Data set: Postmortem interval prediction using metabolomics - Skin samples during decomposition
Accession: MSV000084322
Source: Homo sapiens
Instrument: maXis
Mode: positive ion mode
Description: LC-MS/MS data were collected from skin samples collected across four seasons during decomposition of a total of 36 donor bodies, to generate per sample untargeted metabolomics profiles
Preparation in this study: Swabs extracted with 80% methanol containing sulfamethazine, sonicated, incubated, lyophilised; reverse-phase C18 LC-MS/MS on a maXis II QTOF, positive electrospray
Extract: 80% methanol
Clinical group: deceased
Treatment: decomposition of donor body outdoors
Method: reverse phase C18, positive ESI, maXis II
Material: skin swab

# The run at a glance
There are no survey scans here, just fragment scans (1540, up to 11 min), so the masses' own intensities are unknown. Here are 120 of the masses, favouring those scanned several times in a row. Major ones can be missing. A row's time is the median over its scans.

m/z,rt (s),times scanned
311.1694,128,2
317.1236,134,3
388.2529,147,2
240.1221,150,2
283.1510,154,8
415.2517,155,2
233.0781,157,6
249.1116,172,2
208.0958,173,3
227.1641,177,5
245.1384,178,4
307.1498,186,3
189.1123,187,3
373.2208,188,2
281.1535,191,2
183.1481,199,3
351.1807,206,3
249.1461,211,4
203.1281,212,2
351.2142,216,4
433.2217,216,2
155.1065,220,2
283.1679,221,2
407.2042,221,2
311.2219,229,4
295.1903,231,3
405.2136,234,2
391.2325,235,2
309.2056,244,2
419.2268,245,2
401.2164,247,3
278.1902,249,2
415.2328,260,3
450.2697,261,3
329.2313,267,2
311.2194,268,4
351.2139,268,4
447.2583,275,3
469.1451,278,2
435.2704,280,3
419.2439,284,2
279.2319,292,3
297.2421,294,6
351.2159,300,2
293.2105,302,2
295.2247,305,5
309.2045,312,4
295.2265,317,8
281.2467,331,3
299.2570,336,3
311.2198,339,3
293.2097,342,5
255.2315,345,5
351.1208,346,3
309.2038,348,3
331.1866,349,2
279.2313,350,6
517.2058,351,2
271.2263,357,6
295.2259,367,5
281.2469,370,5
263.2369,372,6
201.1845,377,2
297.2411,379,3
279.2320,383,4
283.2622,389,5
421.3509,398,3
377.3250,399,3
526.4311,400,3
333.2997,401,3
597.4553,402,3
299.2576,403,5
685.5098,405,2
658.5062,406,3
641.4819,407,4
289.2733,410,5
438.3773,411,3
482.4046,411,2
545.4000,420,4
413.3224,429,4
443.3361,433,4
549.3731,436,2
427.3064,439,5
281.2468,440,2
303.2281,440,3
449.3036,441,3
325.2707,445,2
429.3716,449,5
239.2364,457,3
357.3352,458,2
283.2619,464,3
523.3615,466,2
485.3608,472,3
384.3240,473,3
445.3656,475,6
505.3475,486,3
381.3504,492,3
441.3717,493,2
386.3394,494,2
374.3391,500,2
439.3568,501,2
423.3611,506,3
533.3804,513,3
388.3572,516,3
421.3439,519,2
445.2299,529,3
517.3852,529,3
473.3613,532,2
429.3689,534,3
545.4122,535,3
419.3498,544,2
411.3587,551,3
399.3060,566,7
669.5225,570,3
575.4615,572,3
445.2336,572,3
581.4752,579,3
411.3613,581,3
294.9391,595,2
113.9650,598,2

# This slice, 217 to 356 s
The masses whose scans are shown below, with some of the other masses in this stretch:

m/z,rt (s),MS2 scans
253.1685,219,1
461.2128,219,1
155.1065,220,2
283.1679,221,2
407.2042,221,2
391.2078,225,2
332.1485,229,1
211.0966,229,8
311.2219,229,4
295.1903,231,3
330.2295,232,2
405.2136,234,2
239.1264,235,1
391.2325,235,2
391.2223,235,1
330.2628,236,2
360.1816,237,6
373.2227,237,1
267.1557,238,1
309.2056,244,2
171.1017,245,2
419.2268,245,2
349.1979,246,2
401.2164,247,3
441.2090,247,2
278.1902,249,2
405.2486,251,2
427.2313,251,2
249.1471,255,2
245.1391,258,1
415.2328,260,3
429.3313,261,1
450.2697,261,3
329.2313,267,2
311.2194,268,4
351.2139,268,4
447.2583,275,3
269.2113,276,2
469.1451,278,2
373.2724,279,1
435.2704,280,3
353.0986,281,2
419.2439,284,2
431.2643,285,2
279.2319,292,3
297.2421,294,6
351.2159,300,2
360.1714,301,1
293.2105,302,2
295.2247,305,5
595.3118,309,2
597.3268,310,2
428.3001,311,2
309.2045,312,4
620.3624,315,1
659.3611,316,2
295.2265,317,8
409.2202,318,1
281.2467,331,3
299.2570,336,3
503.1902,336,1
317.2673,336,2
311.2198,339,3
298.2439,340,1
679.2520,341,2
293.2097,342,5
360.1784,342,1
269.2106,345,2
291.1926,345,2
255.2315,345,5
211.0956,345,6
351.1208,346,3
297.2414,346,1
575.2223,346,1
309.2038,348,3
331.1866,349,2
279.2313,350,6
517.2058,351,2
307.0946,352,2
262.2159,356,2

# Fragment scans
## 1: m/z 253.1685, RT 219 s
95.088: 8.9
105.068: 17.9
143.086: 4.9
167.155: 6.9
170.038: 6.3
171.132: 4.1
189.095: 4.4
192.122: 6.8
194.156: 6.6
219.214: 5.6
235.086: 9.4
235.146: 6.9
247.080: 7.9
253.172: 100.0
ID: Fragments with one fitting formula: 167.155 C10H19N2+, 143.086 C11H11+.

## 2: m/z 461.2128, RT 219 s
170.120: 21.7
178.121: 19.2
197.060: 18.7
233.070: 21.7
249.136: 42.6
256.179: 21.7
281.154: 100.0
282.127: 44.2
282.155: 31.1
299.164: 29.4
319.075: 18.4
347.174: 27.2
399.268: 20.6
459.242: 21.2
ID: Mass differences fit C6H10O5 to 299.164, C6H12O6 to 281.154.

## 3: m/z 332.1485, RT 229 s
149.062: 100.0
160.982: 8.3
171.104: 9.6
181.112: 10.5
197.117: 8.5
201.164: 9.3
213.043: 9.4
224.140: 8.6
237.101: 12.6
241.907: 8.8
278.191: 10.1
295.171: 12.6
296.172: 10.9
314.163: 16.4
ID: Ion formula C18H22NO5+; adduct and structure open. A better scan would help confirm this. Much of the strong signal is not assigned to this ion.

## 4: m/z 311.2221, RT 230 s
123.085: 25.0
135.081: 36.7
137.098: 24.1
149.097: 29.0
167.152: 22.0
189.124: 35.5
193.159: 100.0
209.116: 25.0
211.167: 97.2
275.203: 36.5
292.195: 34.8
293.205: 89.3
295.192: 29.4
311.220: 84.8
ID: Mass differences fit 2 H2O to 275.203. Tentative composition C18H31O4+. A better scan would help confirm this. Much of the strong signal is not assigned to this ion.

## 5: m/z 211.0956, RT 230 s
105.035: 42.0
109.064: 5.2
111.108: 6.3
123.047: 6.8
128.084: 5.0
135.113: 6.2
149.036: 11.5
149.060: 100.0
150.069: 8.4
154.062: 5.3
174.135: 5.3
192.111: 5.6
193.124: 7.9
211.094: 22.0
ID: Likely 2-(2-Hydroxyethoxy)ethyl benzoate, O=C(OCCOCCO)c1ccccc1 (C11H14O4, [M+H]+). Likely class: Benzene and substituted derivatives.
Structure candidates for C11H14O4 [M+H]+, most likely first:
2-(2-Hydroxyethoxy)ethyl benzoate, O=C(OCCOCCO)c1ccccc1: 71%
none of these: 29%

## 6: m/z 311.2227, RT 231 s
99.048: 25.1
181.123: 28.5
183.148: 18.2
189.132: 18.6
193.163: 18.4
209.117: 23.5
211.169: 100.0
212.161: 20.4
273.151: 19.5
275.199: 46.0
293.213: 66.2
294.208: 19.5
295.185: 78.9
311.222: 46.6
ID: Mass differences fit H2O to 293.213. Tentative composition C18H31O4+. Much of the strong signal is not assigned to this ion.

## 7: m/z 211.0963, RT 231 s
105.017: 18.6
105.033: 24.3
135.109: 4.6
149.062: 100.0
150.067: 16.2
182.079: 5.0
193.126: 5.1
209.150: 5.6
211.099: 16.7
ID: Likely 2-(2-Hydroxyethoxy)ethyl benzoate, O=C(OCCOCCO)c1ccccc1 (C11H14O4, [M+H]+). Likely class: Benzene and substituted derivatives.
Structure candidates for C11H14O4 [M+H]+, most likely first:
2-(2-Hydroxyethoxy)ethyl benzoate, O=C(OCCOCCO)c1ccccc1: 73%
none of these: 27%

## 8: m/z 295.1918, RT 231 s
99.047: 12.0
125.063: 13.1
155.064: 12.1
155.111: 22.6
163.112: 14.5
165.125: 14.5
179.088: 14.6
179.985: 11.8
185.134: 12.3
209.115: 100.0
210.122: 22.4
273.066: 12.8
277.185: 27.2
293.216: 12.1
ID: Candidate ion formulas, none certain: C17H27O4+, score 0.29.

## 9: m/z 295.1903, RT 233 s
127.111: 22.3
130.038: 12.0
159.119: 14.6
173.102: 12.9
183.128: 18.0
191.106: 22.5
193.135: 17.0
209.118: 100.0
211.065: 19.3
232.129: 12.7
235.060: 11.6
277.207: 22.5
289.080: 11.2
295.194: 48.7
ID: Tentative composition C17H27O4+. A better scan would help confirm this.

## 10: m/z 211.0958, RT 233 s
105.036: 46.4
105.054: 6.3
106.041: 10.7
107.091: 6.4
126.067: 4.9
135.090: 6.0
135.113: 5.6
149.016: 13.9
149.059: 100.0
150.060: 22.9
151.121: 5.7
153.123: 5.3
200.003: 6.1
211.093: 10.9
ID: Likely 2-(2-Hydroxyethoxy)ethyl benzoate, O=C(OCCOCCO)c1ccccc1 (C11H14O4, [M+H]+). Likely class: Benzene and substituted derivatives. A better scan would help confirm this.
Structure candidates for C11H14O4 [M+H]+, most likely first:
2-(2-Hydroxyethoxy)ethyl benzoate, O=C(OCCOCCO)c1ccccc1: 74%
none of these: 26%

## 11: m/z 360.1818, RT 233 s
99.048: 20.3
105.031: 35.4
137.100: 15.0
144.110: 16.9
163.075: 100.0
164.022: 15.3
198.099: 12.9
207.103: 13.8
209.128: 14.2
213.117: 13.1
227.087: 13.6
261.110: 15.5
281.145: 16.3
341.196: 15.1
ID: Tentative composition C20H26NO5+. A better scan would help confirm this. Much of the strong signal is not assigned to this ion.

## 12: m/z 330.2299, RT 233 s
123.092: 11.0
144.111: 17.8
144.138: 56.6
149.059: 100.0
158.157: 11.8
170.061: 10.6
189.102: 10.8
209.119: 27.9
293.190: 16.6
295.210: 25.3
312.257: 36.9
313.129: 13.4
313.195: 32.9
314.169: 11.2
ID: Tentative composition C17H32NO5+. This spectrum alone may not be enough to confirm it.

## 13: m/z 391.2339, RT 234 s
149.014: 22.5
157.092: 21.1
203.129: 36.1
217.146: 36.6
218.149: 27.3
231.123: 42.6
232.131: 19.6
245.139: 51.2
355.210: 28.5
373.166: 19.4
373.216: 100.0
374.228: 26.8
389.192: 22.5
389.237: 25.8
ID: Ion formula C19H35O8+; adduct and structure open. A better scan would help confirm this.

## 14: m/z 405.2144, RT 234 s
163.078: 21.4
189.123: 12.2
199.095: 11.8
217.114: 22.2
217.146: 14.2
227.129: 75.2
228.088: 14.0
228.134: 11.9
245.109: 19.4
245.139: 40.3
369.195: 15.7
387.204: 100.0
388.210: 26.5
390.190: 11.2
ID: Mass differences fit H2O to 387.204, 2 H2O to 369.195. Candidate ion formulas, none certain: C17H33N4O5S+, score 0.14.

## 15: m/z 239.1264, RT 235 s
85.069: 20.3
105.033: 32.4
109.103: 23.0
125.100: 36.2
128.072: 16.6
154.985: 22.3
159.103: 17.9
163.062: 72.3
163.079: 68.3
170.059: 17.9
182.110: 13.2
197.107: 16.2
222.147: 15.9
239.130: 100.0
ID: Ion formula C13H19O4+; adduct and structure open. A better scan would help confirm this. Much of the strong signal is not assigned to this ion.

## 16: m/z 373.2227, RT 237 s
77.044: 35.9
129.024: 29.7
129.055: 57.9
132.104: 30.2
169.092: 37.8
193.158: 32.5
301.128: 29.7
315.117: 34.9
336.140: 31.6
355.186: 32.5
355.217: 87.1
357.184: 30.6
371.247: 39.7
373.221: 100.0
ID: Mass differences fit C6H12O6 to 193.158. Tentative composition C19H33O7+. Another ion of the same compound would help confirm this. Much of the strong signal is not assigned to this ion.

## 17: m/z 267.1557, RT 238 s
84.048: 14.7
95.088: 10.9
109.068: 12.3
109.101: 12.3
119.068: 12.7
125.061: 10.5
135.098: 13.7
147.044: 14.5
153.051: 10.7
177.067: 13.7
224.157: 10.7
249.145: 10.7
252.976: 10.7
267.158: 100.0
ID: Mass differences fit H2O to 249.145. Tentative composition C15H23O4+. A better scan would help confirm this.

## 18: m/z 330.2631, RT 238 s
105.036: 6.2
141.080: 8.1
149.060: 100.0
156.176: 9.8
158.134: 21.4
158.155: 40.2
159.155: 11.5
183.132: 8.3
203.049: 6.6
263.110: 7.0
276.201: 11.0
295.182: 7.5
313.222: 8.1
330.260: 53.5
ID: Fragments with one fitting formula: 156.176 C10H22N+. Candidate ion formulas, none certain: C18H36NO4+, score 0.51. Top candidate: [M+H]+ of C18H35NO4.

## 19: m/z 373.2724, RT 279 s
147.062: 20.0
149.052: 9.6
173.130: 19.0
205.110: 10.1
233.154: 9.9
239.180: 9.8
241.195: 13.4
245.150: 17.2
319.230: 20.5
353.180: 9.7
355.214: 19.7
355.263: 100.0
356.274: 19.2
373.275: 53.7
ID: Ion formula C24H37O3+; adduct and structure open.

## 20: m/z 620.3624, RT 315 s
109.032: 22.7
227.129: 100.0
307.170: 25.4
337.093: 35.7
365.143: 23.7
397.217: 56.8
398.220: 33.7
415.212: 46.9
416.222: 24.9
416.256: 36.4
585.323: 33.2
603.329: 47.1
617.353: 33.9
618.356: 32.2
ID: Mass differences fit H2O + NH3 to 585.323. Ion formula C30H54NO12+; adduct and structure open. A better scan would help confirm this.

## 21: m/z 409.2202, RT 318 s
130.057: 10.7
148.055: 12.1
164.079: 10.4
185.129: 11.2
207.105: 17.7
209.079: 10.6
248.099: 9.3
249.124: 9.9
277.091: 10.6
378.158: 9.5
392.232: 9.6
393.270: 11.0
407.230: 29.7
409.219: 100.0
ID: No annotation.

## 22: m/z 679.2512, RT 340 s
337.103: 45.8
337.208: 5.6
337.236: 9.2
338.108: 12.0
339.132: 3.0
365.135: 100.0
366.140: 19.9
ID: Ion C38H40NaO10+, likely [2M+Na]+ of C19H20O5; structure open. Another ion of the same compound would help confirm this.

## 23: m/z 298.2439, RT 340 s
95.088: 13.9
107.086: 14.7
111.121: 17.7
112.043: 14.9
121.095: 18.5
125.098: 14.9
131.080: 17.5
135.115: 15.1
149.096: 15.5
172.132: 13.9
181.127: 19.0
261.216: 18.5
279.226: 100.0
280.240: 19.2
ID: Tentative composition C18H33O3+. The selected precursor is its M+1 isotope peak.

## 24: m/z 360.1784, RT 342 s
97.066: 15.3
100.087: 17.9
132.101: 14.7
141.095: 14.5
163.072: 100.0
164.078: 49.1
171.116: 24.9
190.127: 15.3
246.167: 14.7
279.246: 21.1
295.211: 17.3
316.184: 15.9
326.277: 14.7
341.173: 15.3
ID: Tentative composition C20H26NO5+. A better scan would help confirm this. Much of the strong signal is not assigned to this ion.

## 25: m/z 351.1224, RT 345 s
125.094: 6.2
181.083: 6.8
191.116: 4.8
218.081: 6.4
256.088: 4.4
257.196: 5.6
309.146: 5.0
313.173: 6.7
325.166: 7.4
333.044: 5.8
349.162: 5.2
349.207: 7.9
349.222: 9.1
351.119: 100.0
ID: Tentative composition C19H20NaO5+. Another ion of the same compound would help confirm this.

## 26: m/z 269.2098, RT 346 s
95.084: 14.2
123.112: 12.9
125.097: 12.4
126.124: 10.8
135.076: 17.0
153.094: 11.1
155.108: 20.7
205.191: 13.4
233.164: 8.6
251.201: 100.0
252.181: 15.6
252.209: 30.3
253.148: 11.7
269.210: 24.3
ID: Mass differences fit H2O to 251.201. Tentative composition C16H29O3+.

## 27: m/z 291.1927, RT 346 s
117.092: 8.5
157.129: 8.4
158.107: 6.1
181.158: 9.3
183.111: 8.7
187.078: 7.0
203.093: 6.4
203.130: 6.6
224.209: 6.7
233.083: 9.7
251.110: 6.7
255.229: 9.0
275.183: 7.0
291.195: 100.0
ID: Tentative composition C18H27O3+. A better scan would help confirm this.

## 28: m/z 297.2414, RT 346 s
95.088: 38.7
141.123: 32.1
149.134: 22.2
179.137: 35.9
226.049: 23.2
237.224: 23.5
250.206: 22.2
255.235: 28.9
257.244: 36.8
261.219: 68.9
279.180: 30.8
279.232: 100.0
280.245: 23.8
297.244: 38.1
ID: Mass differences fit H2O to 279.232. Ion formula C18H33O3+; adduct and structure open. Much of the strong signal is not assigned to this ion.

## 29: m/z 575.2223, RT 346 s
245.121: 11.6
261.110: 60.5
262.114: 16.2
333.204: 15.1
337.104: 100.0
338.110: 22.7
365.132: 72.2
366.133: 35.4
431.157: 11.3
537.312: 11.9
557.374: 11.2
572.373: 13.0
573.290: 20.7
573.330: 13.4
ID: Ion C31H36NaO9+, likely [M+Na]+ of C31H36O9; structure open. A better scan would help confirm this.

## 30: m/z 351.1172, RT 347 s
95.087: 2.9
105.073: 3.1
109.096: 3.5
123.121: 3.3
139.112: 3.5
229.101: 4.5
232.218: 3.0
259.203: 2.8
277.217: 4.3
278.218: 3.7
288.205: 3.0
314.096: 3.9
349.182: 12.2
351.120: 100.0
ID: Tentative composition C19H20NaO5+. Another ion of the same compound would help confirm this.

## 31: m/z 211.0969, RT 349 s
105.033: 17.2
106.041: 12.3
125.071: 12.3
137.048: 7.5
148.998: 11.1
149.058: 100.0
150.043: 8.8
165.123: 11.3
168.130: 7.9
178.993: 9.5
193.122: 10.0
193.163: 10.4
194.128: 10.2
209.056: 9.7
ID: Ion formula C11H15O4+; adduct and structure open. A better scan would help confirm this. Much of the strong signal is not assigned to this ion.

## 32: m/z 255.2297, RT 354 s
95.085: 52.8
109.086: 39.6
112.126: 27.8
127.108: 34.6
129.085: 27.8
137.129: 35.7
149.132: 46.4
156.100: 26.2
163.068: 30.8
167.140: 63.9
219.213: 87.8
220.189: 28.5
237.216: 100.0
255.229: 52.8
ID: Tentative composition C16H31O2+. Much of the strong signal is not assigned to this ion.

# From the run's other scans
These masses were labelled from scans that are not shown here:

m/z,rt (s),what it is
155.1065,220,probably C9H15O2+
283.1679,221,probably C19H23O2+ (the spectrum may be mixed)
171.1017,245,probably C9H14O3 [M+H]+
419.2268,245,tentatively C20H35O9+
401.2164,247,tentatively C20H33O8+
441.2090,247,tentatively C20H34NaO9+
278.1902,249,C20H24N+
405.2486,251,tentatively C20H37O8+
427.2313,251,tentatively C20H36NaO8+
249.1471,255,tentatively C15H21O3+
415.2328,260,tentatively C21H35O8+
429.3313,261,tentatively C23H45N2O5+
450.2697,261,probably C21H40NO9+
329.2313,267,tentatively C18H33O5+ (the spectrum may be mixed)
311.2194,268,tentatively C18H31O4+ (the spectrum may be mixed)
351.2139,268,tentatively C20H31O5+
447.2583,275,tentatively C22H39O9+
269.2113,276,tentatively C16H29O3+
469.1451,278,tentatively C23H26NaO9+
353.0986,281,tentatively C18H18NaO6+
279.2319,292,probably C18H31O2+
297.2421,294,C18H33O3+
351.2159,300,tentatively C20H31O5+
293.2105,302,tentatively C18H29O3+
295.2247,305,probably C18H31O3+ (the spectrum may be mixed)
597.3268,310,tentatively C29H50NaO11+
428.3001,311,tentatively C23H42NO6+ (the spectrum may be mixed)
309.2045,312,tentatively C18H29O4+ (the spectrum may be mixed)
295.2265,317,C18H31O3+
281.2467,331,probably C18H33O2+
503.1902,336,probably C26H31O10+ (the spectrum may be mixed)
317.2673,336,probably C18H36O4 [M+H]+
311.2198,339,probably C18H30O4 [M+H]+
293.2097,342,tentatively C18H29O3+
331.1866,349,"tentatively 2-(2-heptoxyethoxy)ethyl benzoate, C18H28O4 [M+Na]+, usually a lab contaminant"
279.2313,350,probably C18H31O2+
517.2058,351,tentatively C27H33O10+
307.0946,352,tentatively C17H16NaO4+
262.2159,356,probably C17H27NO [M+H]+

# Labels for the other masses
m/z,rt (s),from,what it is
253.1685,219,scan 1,unassigned
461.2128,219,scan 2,unassigned
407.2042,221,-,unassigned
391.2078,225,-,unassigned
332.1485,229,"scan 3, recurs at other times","probably C18H22NO5+ (the spectrum may be mixed) (perhaps background, or a peak's tail)"
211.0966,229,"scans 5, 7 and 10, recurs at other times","likely 2-(2-Hydroxyethoxy)ethyl benzoate, C11H14O4 [M+H]+, usually a lab contaminant (perhaps background, or a peak's tail)"
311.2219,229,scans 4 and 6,tentatively C18H31O4+ (the spectrum may be mixed)
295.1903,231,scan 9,tentatively C17H27O4+
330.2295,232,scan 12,tentatively C17H32NO5+
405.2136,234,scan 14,unassigned
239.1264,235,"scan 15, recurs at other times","probably C13H19O4+ (the spectrum may be mixed) (perhaps background, or a peak's tail)"
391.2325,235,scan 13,probably C19H35O8+
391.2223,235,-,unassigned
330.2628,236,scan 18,unassigned
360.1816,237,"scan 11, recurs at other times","tentatively C20H26NO5+ (the spectrum may be mixed) (perhaps background, or a peak's tail)"
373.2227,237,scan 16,tentatively C19H33O7+ (the spectrum may be mixed)
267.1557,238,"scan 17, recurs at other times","tentatively C15H23O4+ (perhaps background, or a peak's tail)"
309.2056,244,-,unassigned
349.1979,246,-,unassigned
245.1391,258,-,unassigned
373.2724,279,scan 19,C24H37O3+
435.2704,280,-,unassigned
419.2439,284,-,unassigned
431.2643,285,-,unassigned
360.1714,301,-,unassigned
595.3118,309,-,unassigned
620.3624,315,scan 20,probably C30H54NO12+
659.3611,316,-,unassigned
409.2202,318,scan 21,unassigned
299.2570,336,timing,probably [M+H-H2O]+ of the molecule that gives 317.2673 (C18H36O4)
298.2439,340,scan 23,perhaps an isotope peak of C18H33O3+
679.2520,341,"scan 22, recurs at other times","probably C19H20O5 [2M+Na]+ (perhaps background, or a peak's tail)"
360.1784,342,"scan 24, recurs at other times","tentatively C20H26NO5+ (the spectrum may be mixed) (perhaps background, or a peak's tail)"
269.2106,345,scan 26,tentatively C16H29O3+
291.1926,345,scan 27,tentatively C18H27O3+
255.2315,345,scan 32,tentatively C16H31O2+ (the spectrum may be mixed)
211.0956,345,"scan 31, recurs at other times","probably C11H15O4+ (the spectrum may be mixed) (perhaps background, or a peak's tail)"
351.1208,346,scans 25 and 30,tentatively C19H20NaO5+
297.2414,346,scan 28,probably C18H33O3+ (the spectrum may be mixed)
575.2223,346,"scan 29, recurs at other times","probably C31H36O9 [M+Na]+ (perhaps background, or a peak's tail)"
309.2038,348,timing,"probably [M+H]+ of the molecule that gives 331.1866 (tentatively 2-(2-heptoxyethoxy)ethyl benzoate), usually a lab contaminant"

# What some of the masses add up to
- At 336 s, 2 masses probably come from one molecule, C18H36O4: 317.2673 [M+H]+ and 299.2570 [M+H-H2O]+.
- At 349 s, 2 masses probably come from one molecule, tentatively 2-(2-heptoxyethoxy)ethyl benzoate (C18H28O4), usually a lab contaminant: 331.1866 [M+Na]+ and 309.2038 [M+H]+.